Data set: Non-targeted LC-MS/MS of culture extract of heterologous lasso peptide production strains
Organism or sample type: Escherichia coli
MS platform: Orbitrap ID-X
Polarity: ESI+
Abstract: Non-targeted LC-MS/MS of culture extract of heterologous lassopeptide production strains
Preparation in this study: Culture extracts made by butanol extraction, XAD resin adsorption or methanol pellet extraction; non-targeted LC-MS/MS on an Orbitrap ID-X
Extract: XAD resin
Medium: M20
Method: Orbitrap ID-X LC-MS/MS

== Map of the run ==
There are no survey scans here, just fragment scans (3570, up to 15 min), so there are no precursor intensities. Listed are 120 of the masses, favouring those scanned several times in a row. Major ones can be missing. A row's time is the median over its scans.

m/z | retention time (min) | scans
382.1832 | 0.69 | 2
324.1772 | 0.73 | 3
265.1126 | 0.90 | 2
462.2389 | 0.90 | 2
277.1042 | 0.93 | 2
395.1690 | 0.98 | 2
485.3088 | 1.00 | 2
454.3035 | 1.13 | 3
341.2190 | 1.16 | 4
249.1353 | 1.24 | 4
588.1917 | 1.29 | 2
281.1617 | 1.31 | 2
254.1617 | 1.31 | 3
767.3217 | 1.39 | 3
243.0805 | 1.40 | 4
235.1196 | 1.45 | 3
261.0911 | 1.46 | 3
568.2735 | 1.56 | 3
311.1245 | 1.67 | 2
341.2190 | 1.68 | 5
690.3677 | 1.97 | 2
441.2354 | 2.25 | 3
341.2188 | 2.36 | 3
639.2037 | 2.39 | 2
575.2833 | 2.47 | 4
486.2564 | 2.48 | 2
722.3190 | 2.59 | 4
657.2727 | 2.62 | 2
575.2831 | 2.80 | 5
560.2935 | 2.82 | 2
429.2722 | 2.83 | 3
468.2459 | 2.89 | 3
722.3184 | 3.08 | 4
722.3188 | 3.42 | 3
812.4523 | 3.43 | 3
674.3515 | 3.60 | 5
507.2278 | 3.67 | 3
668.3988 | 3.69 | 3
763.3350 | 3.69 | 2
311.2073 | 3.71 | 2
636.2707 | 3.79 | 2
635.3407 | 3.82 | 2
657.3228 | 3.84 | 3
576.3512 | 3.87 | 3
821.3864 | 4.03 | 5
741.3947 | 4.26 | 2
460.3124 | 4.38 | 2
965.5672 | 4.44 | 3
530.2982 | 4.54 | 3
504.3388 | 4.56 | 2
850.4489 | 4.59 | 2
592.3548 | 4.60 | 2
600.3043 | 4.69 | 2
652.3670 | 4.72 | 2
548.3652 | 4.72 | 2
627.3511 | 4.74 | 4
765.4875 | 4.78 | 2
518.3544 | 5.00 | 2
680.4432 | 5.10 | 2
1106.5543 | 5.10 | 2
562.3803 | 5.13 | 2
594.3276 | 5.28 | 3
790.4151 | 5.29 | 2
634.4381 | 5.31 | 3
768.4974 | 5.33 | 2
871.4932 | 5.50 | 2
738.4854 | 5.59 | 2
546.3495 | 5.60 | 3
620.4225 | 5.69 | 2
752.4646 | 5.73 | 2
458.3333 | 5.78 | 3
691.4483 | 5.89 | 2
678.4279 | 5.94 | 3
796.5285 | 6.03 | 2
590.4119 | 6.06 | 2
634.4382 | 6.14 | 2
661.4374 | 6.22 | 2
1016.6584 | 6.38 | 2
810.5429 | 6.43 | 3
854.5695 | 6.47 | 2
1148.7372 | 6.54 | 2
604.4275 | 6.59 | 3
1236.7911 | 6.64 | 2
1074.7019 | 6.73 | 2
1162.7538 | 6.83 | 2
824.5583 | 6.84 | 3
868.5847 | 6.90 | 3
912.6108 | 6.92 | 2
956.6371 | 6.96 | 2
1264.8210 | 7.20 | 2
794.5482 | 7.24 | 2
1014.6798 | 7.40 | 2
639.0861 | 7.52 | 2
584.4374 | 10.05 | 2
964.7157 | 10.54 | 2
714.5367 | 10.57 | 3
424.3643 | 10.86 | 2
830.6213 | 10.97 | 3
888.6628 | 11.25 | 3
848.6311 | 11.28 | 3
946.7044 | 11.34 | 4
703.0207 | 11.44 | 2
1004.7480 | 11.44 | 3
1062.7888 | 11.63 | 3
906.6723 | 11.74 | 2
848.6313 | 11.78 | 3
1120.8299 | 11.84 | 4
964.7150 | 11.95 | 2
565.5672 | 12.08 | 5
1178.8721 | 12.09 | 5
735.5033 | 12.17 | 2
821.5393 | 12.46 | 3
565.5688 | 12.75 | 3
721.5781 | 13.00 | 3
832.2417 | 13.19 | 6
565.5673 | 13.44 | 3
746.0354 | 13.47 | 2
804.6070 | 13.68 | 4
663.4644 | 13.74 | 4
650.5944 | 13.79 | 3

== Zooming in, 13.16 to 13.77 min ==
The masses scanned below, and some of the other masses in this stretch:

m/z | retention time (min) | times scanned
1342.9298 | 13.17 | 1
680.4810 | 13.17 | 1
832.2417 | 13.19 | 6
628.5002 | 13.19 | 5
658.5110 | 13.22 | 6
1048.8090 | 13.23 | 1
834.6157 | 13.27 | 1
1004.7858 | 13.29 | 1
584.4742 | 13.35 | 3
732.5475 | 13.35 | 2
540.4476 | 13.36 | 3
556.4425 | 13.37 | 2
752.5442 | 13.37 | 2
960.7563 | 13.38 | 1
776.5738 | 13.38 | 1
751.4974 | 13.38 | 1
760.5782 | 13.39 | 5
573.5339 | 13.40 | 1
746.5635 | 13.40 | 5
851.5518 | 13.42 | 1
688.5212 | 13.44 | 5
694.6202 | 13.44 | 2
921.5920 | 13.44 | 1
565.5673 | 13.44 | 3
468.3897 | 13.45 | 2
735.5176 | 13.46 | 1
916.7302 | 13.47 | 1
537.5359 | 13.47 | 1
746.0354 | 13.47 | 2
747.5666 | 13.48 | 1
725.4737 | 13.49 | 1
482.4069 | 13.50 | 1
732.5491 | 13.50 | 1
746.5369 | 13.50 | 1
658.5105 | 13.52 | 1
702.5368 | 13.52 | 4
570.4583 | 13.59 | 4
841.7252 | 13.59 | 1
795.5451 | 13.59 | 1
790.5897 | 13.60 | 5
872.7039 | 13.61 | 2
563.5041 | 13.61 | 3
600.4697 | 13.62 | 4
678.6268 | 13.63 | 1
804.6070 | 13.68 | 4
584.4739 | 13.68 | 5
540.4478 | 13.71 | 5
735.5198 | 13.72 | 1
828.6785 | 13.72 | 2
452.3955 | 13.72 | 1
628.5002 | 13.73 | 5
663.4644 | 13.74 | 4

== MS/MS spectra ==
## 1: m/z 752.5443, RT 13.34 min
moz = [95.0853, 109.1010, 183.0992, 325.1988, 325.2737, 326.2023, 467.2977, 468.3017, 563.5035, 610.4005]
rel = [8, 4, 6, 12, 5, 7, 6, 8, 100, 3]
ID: phosphatidylglycerol (or its isomer BMP); PG 33:1; C39H75O10P; [M+NH4]+.
Peak assignments: m/z 95.0853 C7H11+; m/z 109.1010 C8H13+; m/z 325.2737 C20H37O3+; m/z 563.5035 C36H67O4+

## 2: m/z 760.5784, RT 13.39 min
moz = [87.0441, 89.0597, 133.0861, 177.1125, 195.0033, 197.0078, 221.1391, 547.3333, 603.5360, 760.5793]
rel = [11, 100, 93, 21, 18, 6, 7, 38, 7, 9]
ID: C38H82NO13+; most likely C38H78O13 as [M+NH4]+. No structure assigned. Confidence 0.80. Likely class: Organooxygen compounds.
Candidates for C38H78O13 [M+NH4]+, with the chance of each: CCCCCCCCCCCCCCOCCOCCOCCOCCOCCOCCOCCOCCOCCOCCOCCOCCO: 36%; CCCCCCCCCCCCC(C)OCCOCCOCCOCCOCCOCCOCCOCCOCCOCCOCCOCCO (in silico): 3%; something else: 61%
Peak assignments: m/z 87.0441 C4H7O2+; m/z 89.0597 C4H9O2+; m/z 177.1125 C8H17O4+; m/z 221.1391 C10H21O5+; m/z 547.3333 C24H51O13+; m/z 760.5793 precursor

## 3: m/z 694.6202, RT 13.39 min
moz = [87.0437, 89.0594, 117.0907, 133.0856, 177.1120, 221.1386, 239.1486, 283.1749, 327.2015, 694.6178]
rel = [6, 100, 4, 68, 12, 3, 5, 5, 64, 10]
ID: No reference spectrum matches. No formula scored well. Low-mass fragments fit 89.0594 C4H9O2+, 87.0437 C4H7O2+.

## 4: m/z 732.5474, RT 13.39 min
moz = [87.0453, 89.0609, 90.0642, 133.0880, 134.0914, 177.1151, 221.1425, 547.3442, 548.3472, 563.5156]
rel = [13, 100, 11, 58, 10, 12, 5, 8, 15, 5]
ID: Tentative composition C36H78NO13+.

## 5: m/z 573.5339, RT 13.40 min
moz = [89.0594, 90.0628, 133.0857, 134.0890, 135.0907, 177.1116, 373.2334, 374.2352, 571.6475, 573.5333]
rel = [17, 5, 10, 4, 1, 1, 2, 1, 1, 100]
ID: Tentatively N-[2-(hexadecanoylamino)ethyl]heptadecanamide, CCCCCCCCCCCCCCCCC(=O)NCCNC(=O)CCCCCCCCCCCCCCC or a related isomer (C35H70N2O2, [M+Na]+). Another ion of the same compound would help confirm this. Confidence 0.52.

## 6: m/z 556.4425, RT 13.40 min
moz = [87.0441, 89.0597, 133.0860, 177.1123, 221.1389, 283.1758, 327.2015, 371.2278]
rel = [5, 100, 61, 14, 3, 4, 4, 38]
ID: [M+NH4]+ of C28H58O9; probably Octaethylene glycol monododecyl ether, CCCCCCCCCCCCOCCOCCOCCOCCOCCOCCOCCOCCO or a near isomer. Confidence 0.71. Likely class: Organooxygen compounds.
Peak assignments: m/z 87.0441 C4H7O2+; m/z 89.0597 C4H9O2+; m/z 177.1123 C8H17O4+; m/z 283.1758 C12H27O7+; m/z 327.2015 C14H31O8+; m/z 371.2278 C16H35O9+ (loss of C12H27N)

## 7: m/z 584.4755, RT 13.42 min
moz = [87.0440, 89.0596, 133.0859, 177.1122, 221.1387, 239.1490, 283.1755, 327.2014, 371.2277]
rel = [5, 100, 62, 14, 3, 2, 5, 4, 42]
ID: Tentatively CCCCCCCCCCCCCCOCCOCCOCCOCCOCCOCCOCCOCCO or a related isomer (C30H62O9, [M+NH4]+). Confidence 0.60. Likely class: Organooxygen compounds.
Peak assignments: m/z 87.0440 C4H7O2+; m/z 89.0596 C4H9O2+; m/z 177.1122 C8H17O4+; m/z 283.1755 C12H27O7+; m/z 327.2014 C14H31O8+; m/z 371.2277 C16H35O9+

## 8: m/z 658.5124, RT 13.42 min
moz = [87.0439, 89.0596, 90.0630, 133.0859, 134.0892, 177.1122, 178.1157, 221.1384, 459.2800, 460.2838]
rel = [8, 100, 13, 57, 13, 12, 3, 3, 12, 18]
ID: C33H72NO11+; most likely C33H68O11 as [M+NH4]+. No structure assigned. Confidence 0.75. Likely class: Organooxygen compounds.
Candidates for C33H68O11 [M+NH4]+, with the chance of each: CCCCCCCCCCCC(C)OCCOCCOCCOCCOCCOCCOCCOCCOCCOCCO: 21%; C13-Alcohol-10-ethoxylate, CCCCCCCCCCCCCOCCOCCOCCOCCOCCOCCOCCOCCOCCOCCO: 17%; something else: 62%
Peak assignments: m/z 87.0439 C4H7O2+; m/z 89.0596 C4H9O2+; m/z 177.1122 C8H17O4+; m/z 459.2800 C20H43O11+ (loss of C13H29N)

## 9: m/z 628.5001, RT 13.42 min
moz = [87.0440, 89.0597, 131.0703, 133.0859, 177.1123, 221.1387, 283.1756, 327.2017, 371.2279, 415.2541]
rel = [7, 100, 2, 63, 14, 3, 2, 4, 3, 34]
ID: Tentatively CCCCCCCCCCCCCCOCCOCCOCCOCCOCCOCCOCCOCCOCCO or a related isomer (C32H66O10, [M+NH4]+). Confidence 0.66. Likely class: Organooxygen compounds.
Peak assignments: m/z 87.0440 C4H7O2+; m/z 89.0597 C4H9O2+; m/z 177.1123 C8H17O4+; m/z 415.2541 C18H39O10+

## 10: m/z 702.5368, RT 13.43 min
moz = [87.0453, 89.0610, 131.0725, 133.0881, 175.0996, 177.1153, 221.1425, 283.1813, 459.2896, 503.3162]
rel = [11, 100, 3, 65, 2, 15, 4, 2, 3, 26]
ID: Tentative composition C35H76NO12+.

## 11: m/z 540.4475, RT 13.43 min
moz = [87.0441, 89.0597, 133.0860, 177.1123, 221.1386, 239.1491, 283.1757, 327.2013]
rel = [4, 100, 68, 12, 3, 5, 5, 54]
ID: Tentatively CCCCCCCCCCCCCCOCCOCCOCCOCCOCCOCCOCCO or a related isomer (C28H58O8, [M+NH4]+). Confidence 0.61. Likely class: Organooxygen compounds.
Peak assignments: m/z 239.1491 C10H23O6+; m/z 283.1757 C12H27O7+; m/z 327.2013 C14H31O8+

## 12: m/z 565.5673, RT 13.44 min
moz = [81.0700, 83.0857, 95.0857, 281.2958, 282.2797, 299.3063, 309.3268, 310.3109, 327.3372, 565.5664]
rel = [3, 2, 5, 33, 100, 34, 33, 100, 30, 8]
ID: [M+H]+ of C36H72N2O2; probably N-[2-(hexadecanoylamino)ethyl]octadecanamide, CCCCCCCCCCCCCCCCCC(=O)NCCNC(=O)CCCCCCCCCCCCCCC or a near isomer. Confidence 0.73. Likely class: Fatty Acyls.
Peak assignments: m/z 95.0857 C7H11+; m/z 281.2958 C18H37N2+; m/z 282.2797 C18H36NO+; m/z 299.3063 C18H39N2O+; m/z 309.3268 C20H41N2+; m/z 310.3109 C20H40NO+; m/z 327.3372 C20H43N2O+; m/z 565.5664 precursor

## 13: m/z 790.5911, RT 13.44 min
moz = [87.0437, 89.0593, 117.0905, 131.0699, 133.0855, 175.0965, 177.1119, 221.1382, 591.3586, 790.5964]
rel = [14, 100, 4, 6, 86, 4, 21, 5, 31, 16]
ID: C39H84NO14+; most likely C39H80O14 as [M+NH4]+. No structure assigned. Confidence 0.77. Likely class: Organooxygen compounds.
Peak assignments: m/z 87.0437 C4H7O2+; m/z 89.0593 C4H9O2+; m/z 131.0699 C6H11O3+; m/z 177.1119 C8H17O4+; m/z 221.1382 C10H21O5+; m/z 591.3586 C26H55O14+ (loss of C13H29N); m/z 790.5964 precursor

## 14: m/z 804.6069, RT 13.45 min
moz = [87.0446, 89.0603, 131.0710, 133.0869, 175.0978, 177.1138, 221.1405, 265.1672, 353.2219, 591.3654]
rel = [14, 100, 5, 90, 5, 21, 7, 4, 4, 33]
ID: Tentative composition C40H86NO14+. Confidence 0.50. Likely class: Organooxygen compounds.
Candidates for C40H82O14 [M+NH4]+, with the chance of each: CCCCCCCCCCCCCCOCCOCCOCCOCCOCCOCCOCCOCCOCCOCCOCCOCCOCCO: 42%; something else: 58%
Peak assignments: m/z 87.0446 C4H7O2+; m/z 89.0603 C4H9O2+; m/z 131.0710 C6H11O3+

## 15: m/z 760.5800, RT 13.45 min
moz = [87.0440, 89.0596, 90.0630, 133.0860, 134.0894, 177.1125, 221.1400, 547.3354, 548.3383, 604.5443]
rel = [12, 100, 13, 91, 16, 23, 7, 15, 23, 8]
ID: C38H82NO13+; most likely C38H78O13 as [M+NH4]+. No structure assigned. Confidence 0.86. Likely class: Organooxygen compounds.
Candidates for C38H78O13 [M+NH4]+, with the chance of each: CCCCCCCCCCCCCCOCCOCCOCCOCCOCCOCCOCCOCCOCCOCCOCCOCCO: 52%; something else: 48%
Peak assignments: m/z 87.0440 C4H7O2+; m/z 89.0596 C4H9O2+; m/z 177.1125 C8H17O4+

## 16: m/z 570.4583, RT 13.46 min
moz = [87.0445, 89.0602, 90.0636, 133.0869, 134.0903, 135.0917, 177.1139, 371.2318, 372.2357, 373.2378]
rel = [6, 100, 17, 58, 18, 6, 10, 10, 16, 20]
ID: Tentative composition C29H64NO9+. The call may need more than this one scan. Confidence 0.56.
Peak assignments: m/z 87.0445 C4H7O2+; m/z 89.0602 C4H9O2+

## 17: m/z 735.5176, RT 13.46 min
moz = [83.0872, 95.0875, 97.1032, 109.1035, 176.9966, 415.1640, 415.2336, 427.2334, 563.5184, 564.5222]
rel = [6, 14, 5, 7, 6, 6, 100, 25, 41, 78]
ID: Tentative composition C39H76O10P+. Another ion of the same compound would help confirm this.

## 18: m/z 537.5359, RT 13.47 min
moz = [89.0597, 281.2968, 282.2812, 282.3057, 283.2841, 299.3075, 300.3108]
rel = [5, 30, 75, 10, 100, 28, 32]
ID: Ion formula C34H69N2O2+; adduct and structure open. This scan alone may not settle the call.

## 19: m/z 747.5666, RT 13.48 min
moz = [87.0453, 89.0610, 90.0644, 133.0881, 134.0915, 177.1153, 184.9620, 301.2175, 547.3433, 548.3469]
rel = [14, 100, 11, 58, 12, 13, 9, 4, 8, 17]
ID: Tentative composition C37H80NO13+. The selected precursor is its M+1 isotope peak.

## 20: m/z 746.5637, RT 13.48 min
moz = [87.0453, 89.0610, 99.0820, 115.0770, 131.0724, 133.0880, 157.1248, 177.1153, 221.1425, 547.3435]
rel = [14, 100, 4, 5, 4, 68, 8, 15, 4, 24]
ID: Tentative composition C37H80NO13+.

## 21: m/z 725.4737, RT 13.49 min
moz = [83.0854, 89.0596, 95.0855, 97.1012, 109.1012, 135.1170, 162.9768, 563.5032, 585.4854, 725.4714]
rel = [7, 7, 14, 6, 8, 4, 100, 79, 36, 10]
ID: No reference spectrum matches. Tentative formulas, best first: C38H71NaO9P+ 0.12. Low-mass fragments fit 109.1012 C8H13+, 97.1012 C7H13+, 95.0855 C7H11+, 89.0596 C4H9O2+, 83.0854 C6H11+.

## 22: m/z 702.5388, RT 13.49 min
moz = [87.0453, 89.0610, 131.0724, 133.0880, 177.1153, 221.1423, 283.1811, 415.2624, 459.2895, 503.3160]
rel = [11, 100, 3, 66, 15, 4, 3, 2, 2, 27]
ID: Tentative composition C35H76NO12+.

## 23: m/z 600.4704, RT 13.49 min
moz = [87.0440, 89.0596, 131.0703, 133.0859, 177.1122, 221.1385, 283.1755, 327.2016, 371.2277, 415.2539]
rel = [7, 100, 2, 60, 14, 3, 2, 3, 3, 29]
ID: [M+NH4]+ of C30H62O10; probably Polidocanol, CCCCCCCCCCCCOCCOCCOCCOCCOCCOCCOCCOCCOCCO or a near isomer. Confidence 0.72. Likely class: Organooxygen compounds.
Peak assignments: m/z 87.0440 C4H7O2+; m/z 89.0596 C4H9O2+; m/z 177.1122 C8H17O4+; m/z 415.2539 C18H39O10+ (loss of C12H27N)

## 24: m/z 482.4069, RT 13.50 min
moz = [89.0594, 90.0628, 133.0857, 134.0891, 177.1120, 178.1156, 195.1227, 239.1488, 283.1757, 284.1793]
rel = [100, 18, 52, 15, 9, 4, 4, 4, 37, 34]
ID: C25H56NO7+; most likely C25H52O7 as [M+NH4]+. No structure assigned. Confidence 0.89. Likely class: Organooxygen compounds.
Candidates for C25H52O7 [M+NH4]+, with the chance of each: CCCCCCCCCCCCCOCCOCCOCCOCCOCCOCCO: 28%; CCCCCCCCCCCC(C)OCCOCCOCCOCCOCCOCCO (in silico): 6%; something else: 66%
Peak assignments: m/z 195.1227 C8H19O5+; m/z 283.1757 C12H27O7+ (loss of C13H29N)

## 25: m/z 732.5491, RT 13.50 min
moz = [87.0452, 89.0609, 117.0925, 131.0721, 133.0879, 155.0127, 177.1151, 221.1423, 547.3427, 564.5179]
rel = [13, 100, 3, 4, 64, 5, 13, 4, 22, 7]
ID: Ion formula C36H78NO13+; adduct and structure open. This scan alone may not settle the call.

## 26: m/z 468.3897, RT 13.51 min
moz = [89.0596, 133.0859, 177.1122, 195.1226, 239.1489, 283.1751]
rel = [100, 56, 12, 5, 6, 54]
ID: C24H54NO7+; most likely C24H50O7 as [M+NH4]+. No structure assigned. Confidence 0.84. Likely class: Organooxygen compounds.
Candidates for C24H50O7 [M+NH4]+, with the chance of each: Hexaethylene glycol monododecyl ether, CCCCCCCCCCCCOCCOCCOCCOCCOCCOCCO: 38%; CCCCCCCCCCC(C)OCCOCCOCCOCCOCCOCCO (in silico): 5%; something else: 57%
Peak assignments: m/z 195.1226 C8H19O5+; m/z 239.1489 C10H23O6+; m/z 283.1751 C12H27O7+ (loss of C12H27N)

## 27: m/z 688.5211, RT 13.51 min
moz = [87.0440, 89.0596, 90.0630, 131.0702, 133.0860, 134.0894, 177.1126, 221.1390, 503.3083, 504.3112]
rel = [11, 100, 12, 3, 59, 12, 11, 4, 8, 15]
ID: C34H74NO12+; most likely C34H70O12 as [M+NH4]+. No structure assigned. Confidence 0.87. Likely class: Organooxygen compounds.
Candidates for C34H70O12 [M+NH4]+, with the chance of each: CCCCCCCCCCCCOCCOCCOCCOCCOCCOCCOCCOCCOCCOCCOCCO: 36%; CCCCCCCCCCC(C)OCCOCCOCCOCCOCCOCCOCCOCCOCCOCCOCCO (in silico): 4%; something else: 60%
Peak assignments: m/z 87.0440 C4H7O2+; m/z 89.0596 C4H9O2+; m/z 177.1126 C8H17O4+; m/z 503.3083 C22H47O12+ (loss of C12H27N)

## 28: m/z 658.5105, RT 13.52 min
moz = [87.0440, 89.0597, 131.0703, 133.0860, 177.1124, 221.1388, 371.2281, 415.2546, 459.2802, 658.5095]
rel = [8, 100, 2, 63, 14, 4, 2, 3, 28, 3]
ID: C33H72NO11+; most likely C33H68O11 as [M+NH4]+. No structure assigned. Confidence 0.78. Likely class: Organooxygen compounds.
Candidates for C33H68O11 [M+NH4]+, with the chance of each: C13-Alcohol-10-ethoxylate, CCCCCCCCCCCCCOCCOCCOCCOCCOCCOCCOCCOCCOCCOCCO: 23%; CCCCCCCCCCCC(C)OCCOCCOCCOCCOCCOCCOCCOCCOCCOCCO: 20%; CC(C)CCCCCCCCCCOCCOCCOCCOCCOCCOCCOCCOCCOCCOCCO: 5%; something else: 52%
Peak assignments: m/z 87.0440 C4H7O2+; m/z 89.0597 C4H9O2+; m/z 177.1124 C8H17O4+; m/z 459.2802 C20H43O11+ (loss of C13H29N); m/z 658.5095 precursor

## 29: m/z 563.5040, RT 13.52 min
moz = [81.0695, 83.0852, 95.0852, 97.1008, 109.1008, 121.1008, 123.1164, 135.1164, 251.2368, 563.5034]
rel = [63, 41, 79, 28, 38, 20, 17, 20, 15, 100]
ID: Ion formula C36H67O4+; adduct and structure open. Confidence 0.99. Likely class: Glycerolipids.
Peak assignments: m/z 81.0695 C6H9+; m/z 83.0852 C6H11+; m/z 95.0852 C7H11+; m/z 97.1008 C7H13+; m/z 109.1008 C8H13+; m/z 121.1008 C9H13+; m/z 123.1164 C9H15+; m/z 135.1164 C10H15+; m/z 251.2368 C17H31O+; m/z 563.5034 precursor

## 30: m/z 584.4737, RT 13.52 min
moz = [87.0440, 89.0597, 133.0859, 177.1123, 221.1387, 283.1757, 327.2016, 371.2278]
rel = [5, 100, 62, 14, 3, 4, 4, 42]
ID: Tentatively CCCCCCCCCCCCCCOCCOCCOCCOCCOCCOCCOCCOCCO or a related isomer (C30H62O9, [M+NH4]+). Confidence 0.60. Likely class: Organooxygen compounds.
Peak assignments: m/z 87.0440 C4H7O2+; m/z 89.0597 C4H9O2+; m/z 177.1123 C8H17O4+; m/z 283.1757 C12H27O7+; m/z 327.2016 C14H31O8+; m/z 371.2278 C16H35O9+

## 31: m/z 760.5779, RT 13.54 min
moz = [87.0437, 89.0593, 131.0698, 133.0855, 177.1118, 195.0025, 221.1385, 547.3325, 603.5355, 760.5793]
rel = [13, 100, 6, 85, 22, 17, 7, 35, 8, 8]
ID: C38H82NO13+; most likely C38H78O13 as [M+NH4]+. No structure assigned. Confidence 0.80. Likely class: Organooxygen compounds.
Candidates for C38H78O13 [M+NH4]+, with the chance of each: CCCCCCCCCCCCCCOCCOCCOCCOCCOCCOCCOCCOCCOCCOCCOCCOCCO: 36%; CCCCCCCCCCCCC(C)OCCOCCOCCOCCOCCOCCOCCOCCOCCOCCOCCOCCO (in silico): 3%; something else: 61%
Peak assignments: m/z 87.0437 C4H7O2+; m/z 89.0593 C4H9O2+; m/z 131.0698 C6H11O3+; m/z 177.1118 C8H17O4+; m/z 221.1385 C10H21O5+; m/z 547.3325 C24H51O13+; m/z 760.5793 precursor

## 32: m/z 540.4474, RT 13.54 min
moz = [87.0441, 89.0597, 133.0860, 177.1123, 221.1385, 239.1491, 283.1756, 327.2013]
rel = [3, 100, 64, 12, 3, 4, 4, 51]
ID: Tentatively CCCCCCCCCCCCCCOCCOCCOCCOCCOCCOCCOCCO or a related isomer (C28H58O8, [M+NH4]+). Confidence 0.61. Likely class: Organooxygen compounds.
Peak assignments: m/z 239.1491 C10H23O6+; m/z 283.1756 C12H27O7+; m/z 327.2013 C14H31O8+

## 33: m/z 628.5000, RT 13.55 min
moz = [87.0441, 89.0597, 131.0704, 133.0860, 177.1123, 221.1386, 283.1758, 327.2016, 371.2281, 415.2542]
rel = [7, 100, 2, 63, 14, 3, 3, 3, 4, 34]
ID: Tentatively CCCCCCCCCCCCCCOCCOCCOCCOCCOCCOCCOCCOCCOCCO or a related isomer (C32H66O10, [M+NH4]+). Confidence 0.66. Likely class: Organooxygen compounds.
Peak assignments: m/z 87.0441 C4H7O2+; m/z 89.0597 C4H9O2+; m/z 177.1123 C8H17O4+; m/z 415.2542 C18H39O10+

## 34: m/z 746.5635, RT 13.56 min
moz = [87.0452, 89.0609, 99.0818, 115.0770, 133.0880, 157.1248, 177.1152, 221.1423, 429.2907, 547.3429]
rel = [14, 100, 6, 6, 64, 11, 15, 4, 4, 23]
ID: Tentative composition C37H80NO13+.

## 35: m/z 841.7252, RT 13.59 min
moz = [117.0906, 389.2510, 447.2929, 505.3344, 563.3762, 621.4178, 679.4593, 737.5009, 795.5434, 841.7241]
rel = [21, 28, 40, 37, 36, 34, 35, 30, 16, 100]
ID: Tentative composition C52H98NaO6+. Another ion of the same compound would help confirm this.

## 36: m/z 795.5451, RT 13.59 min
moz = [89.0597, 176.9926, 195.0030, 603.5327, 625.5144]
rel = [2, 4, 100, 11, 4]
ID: Tentative composition C39H80NaO14+. Another ion of the same compound would help confirm this. Much of the strong signal is not assigned to this ion.

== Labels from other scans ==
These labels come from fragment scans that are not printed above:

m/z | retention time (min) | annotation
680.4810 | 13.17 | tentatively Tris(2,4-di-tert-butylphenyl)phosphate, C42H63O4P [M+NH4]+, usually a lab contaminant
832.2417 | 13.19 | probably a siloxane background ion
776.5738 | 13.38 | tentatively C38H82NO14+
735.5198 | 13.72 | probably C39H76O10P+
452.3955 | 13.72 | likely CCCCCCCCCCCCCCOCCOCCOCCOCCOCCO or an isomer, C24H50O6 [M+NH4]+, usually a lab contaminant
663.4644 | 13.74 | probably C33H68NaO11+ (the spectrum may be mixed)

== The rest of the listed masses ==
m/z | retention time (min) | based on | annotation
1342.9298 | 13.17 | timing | probably [2M+NH4]+ of the molecule that gives 680.4810 (tentatively Tris(2,4-di-tert-butylphenyl)phosphate), usually a lab contaminant
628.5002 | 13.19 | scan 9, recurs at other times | tentatively CCCCCCCCCCCCCCOCCOCCOCCOCCOCCOCCOCCOCCOCCO or an isomer, C32H66O10 [M+NH4]+, usually a lab contaminant (perhaps background, or a peak's tail)
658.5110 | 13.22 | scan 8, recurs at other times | probably C33H68O11 [M+NH4]+ (perhaps background, or a peak's tail)
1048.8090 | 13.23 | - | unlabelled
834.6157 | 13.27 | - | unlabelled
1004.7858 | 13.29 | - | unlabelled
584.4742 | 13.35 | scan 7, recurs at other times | tentatively CCCCCCCCCCCCCCOCCOCCOCCOCCOCCOCCOCCOCCO or an isomer, C30H62O9 [M+NH4]+, usually a lab contaminant (perhaps background, or a peak's tail)
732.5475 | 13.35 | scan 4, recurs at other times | tentatively C36H78NO13+ (perhaps background, or a peak's tail)
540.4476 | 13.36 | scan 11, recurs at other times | tentatively CCCCCCCCCCCCCCOCCOCCOCCOCCOCCOCCOCCO or an isomer, C28H58O8 [M+NH4]+, usually a lab contaminant (perhaps background, or a peak's tail)
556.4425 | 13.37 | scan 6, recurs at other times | likely Octaethylene glycol monododecyl ether or an isomer, C28H58O9 [M+NH4]+, usually a lab contaminant (perhaps background, or a peak's tail)
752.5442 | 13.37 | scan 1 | PG 33:1 or its isomer BMP, C39H75O10P [M+NH4]+
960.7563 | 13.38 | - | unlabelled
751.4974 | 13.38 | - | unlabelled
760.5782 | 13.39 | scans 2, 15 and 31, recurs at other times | probably C38H78O13 [M+NH4]+ (perhaps background, or a peak's tail)
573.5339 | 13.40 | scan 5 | tentatively N-[2-(hexadecanoylamino)ethyl]heptadecanamide or an isomer, C35H70N2O2 [M+Na]+, usually a lab contaminant
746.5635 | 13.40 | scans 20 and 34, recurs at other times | tentatively C37H80NO13+ (perhaps background, or a peak's tail)
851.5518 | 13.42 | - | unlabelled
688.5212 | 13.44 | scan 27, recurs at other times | probably C34H70O12 [M+NH4]+ (perhaps background, or a peak's tail)
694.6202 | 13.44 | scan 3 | unlabelled
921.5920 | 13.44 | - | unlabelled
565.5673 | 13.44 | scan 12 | likely N-[2-(hexadecanoylamino)ethyl]octadecanamide or an isomer, C36H72N2O2 [M+H]+, usually a lab contaminant
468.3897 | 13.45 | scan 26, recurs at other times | probably C24H50O7 [M+NH4]+ (perhaps background, or a peak's tail)
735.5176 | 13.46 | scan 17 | tentatively C39H76O10P+
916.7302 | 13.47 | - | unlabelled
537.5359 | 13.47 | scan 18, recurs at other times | probably C34H69N2O2+ (perhaps background, or a peak's tail)
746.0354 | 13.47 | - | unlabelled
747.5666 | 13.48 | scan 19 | perhaps an isotope peak of C37H80NO13+
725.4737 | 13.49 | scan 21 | unlabelled
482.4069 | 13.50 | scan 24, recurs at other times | probably C25H52O7 [M+NH4]+ (perhaps background, or a peak's tail)
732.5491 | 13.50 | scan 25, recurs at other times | probably C36H78NO13+ (perhaps background, or a peak's tail)
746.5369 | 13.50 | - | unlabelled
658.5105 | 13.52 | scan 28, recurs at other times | probably C33H68O11 [M+NH4]+ (perhaps background, or a peak's tail)
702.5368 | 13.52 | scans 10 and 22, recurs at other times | tentatively C35H76NO12+ (perhaps background, or a peak's tail)
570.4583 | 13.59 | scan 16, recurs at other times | tentatively C29H64NO9+ (perhaps background, or a peak's tail)
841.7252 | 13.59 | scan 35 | tentatively C52H98NaO6+
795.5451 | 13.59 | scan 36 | tentatively C39H80NaO14+ (the spectrum may be mixed)
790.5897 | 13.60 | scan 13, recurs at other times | probably C39H80O14 [M+NH4]+ (perhaps background, or a peak's tail)
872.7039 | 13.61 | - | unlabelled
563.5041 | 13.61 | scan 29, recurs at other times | C36H67O4+ (perhaps background, or a peak's tail)
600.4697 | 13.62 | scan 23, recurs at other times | likely Polidocanol or an isomer, C30H62O10 [M+NH4]+, usually a lab contaminant (perhaps background, or a peak's tail)
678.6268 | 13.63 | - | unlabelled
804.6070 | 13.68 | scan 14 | tentatively C40H86NO14+
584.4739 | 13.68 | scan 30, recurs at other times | tentatively CCCCCCCCCCCCCCOCCOCCOCCOCCOCCOCCOCCOCCO or an isomer, C30H62O9 [M+NH4]+, usually a lab contaminant (perhaps background, or a peak's tail)
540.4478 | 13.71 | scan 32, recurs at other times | tentatively CCCCCCCCCCCCCCOCCOCCOCCOCCOCCOCCOCCO or an isomer, C28H58O8 [M+NH4]+, usually a lab contaminant (perhaps background, or a peak's tail)
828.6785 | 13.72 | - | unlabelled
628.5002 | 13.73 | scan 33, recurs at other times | tentatively CCCCCCCCCCCCCCOCCOCCOCCOCCOCCOCCOCCOCCOCCO or an isomer, C32H66O10 [M+NH4]+, usually a lab contaminant (perhaps background, or a peak's tail)

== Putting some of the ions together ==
- At 13.17 min, 2 masses probably come from one molecule, tentatively Tris(2,4-di-tert-butylphenyl)phosphate (C42H63O4P), usually a lab contaminant: 680.4810 [M+NH4]+ and 1342.9298 [2M+NH4]+.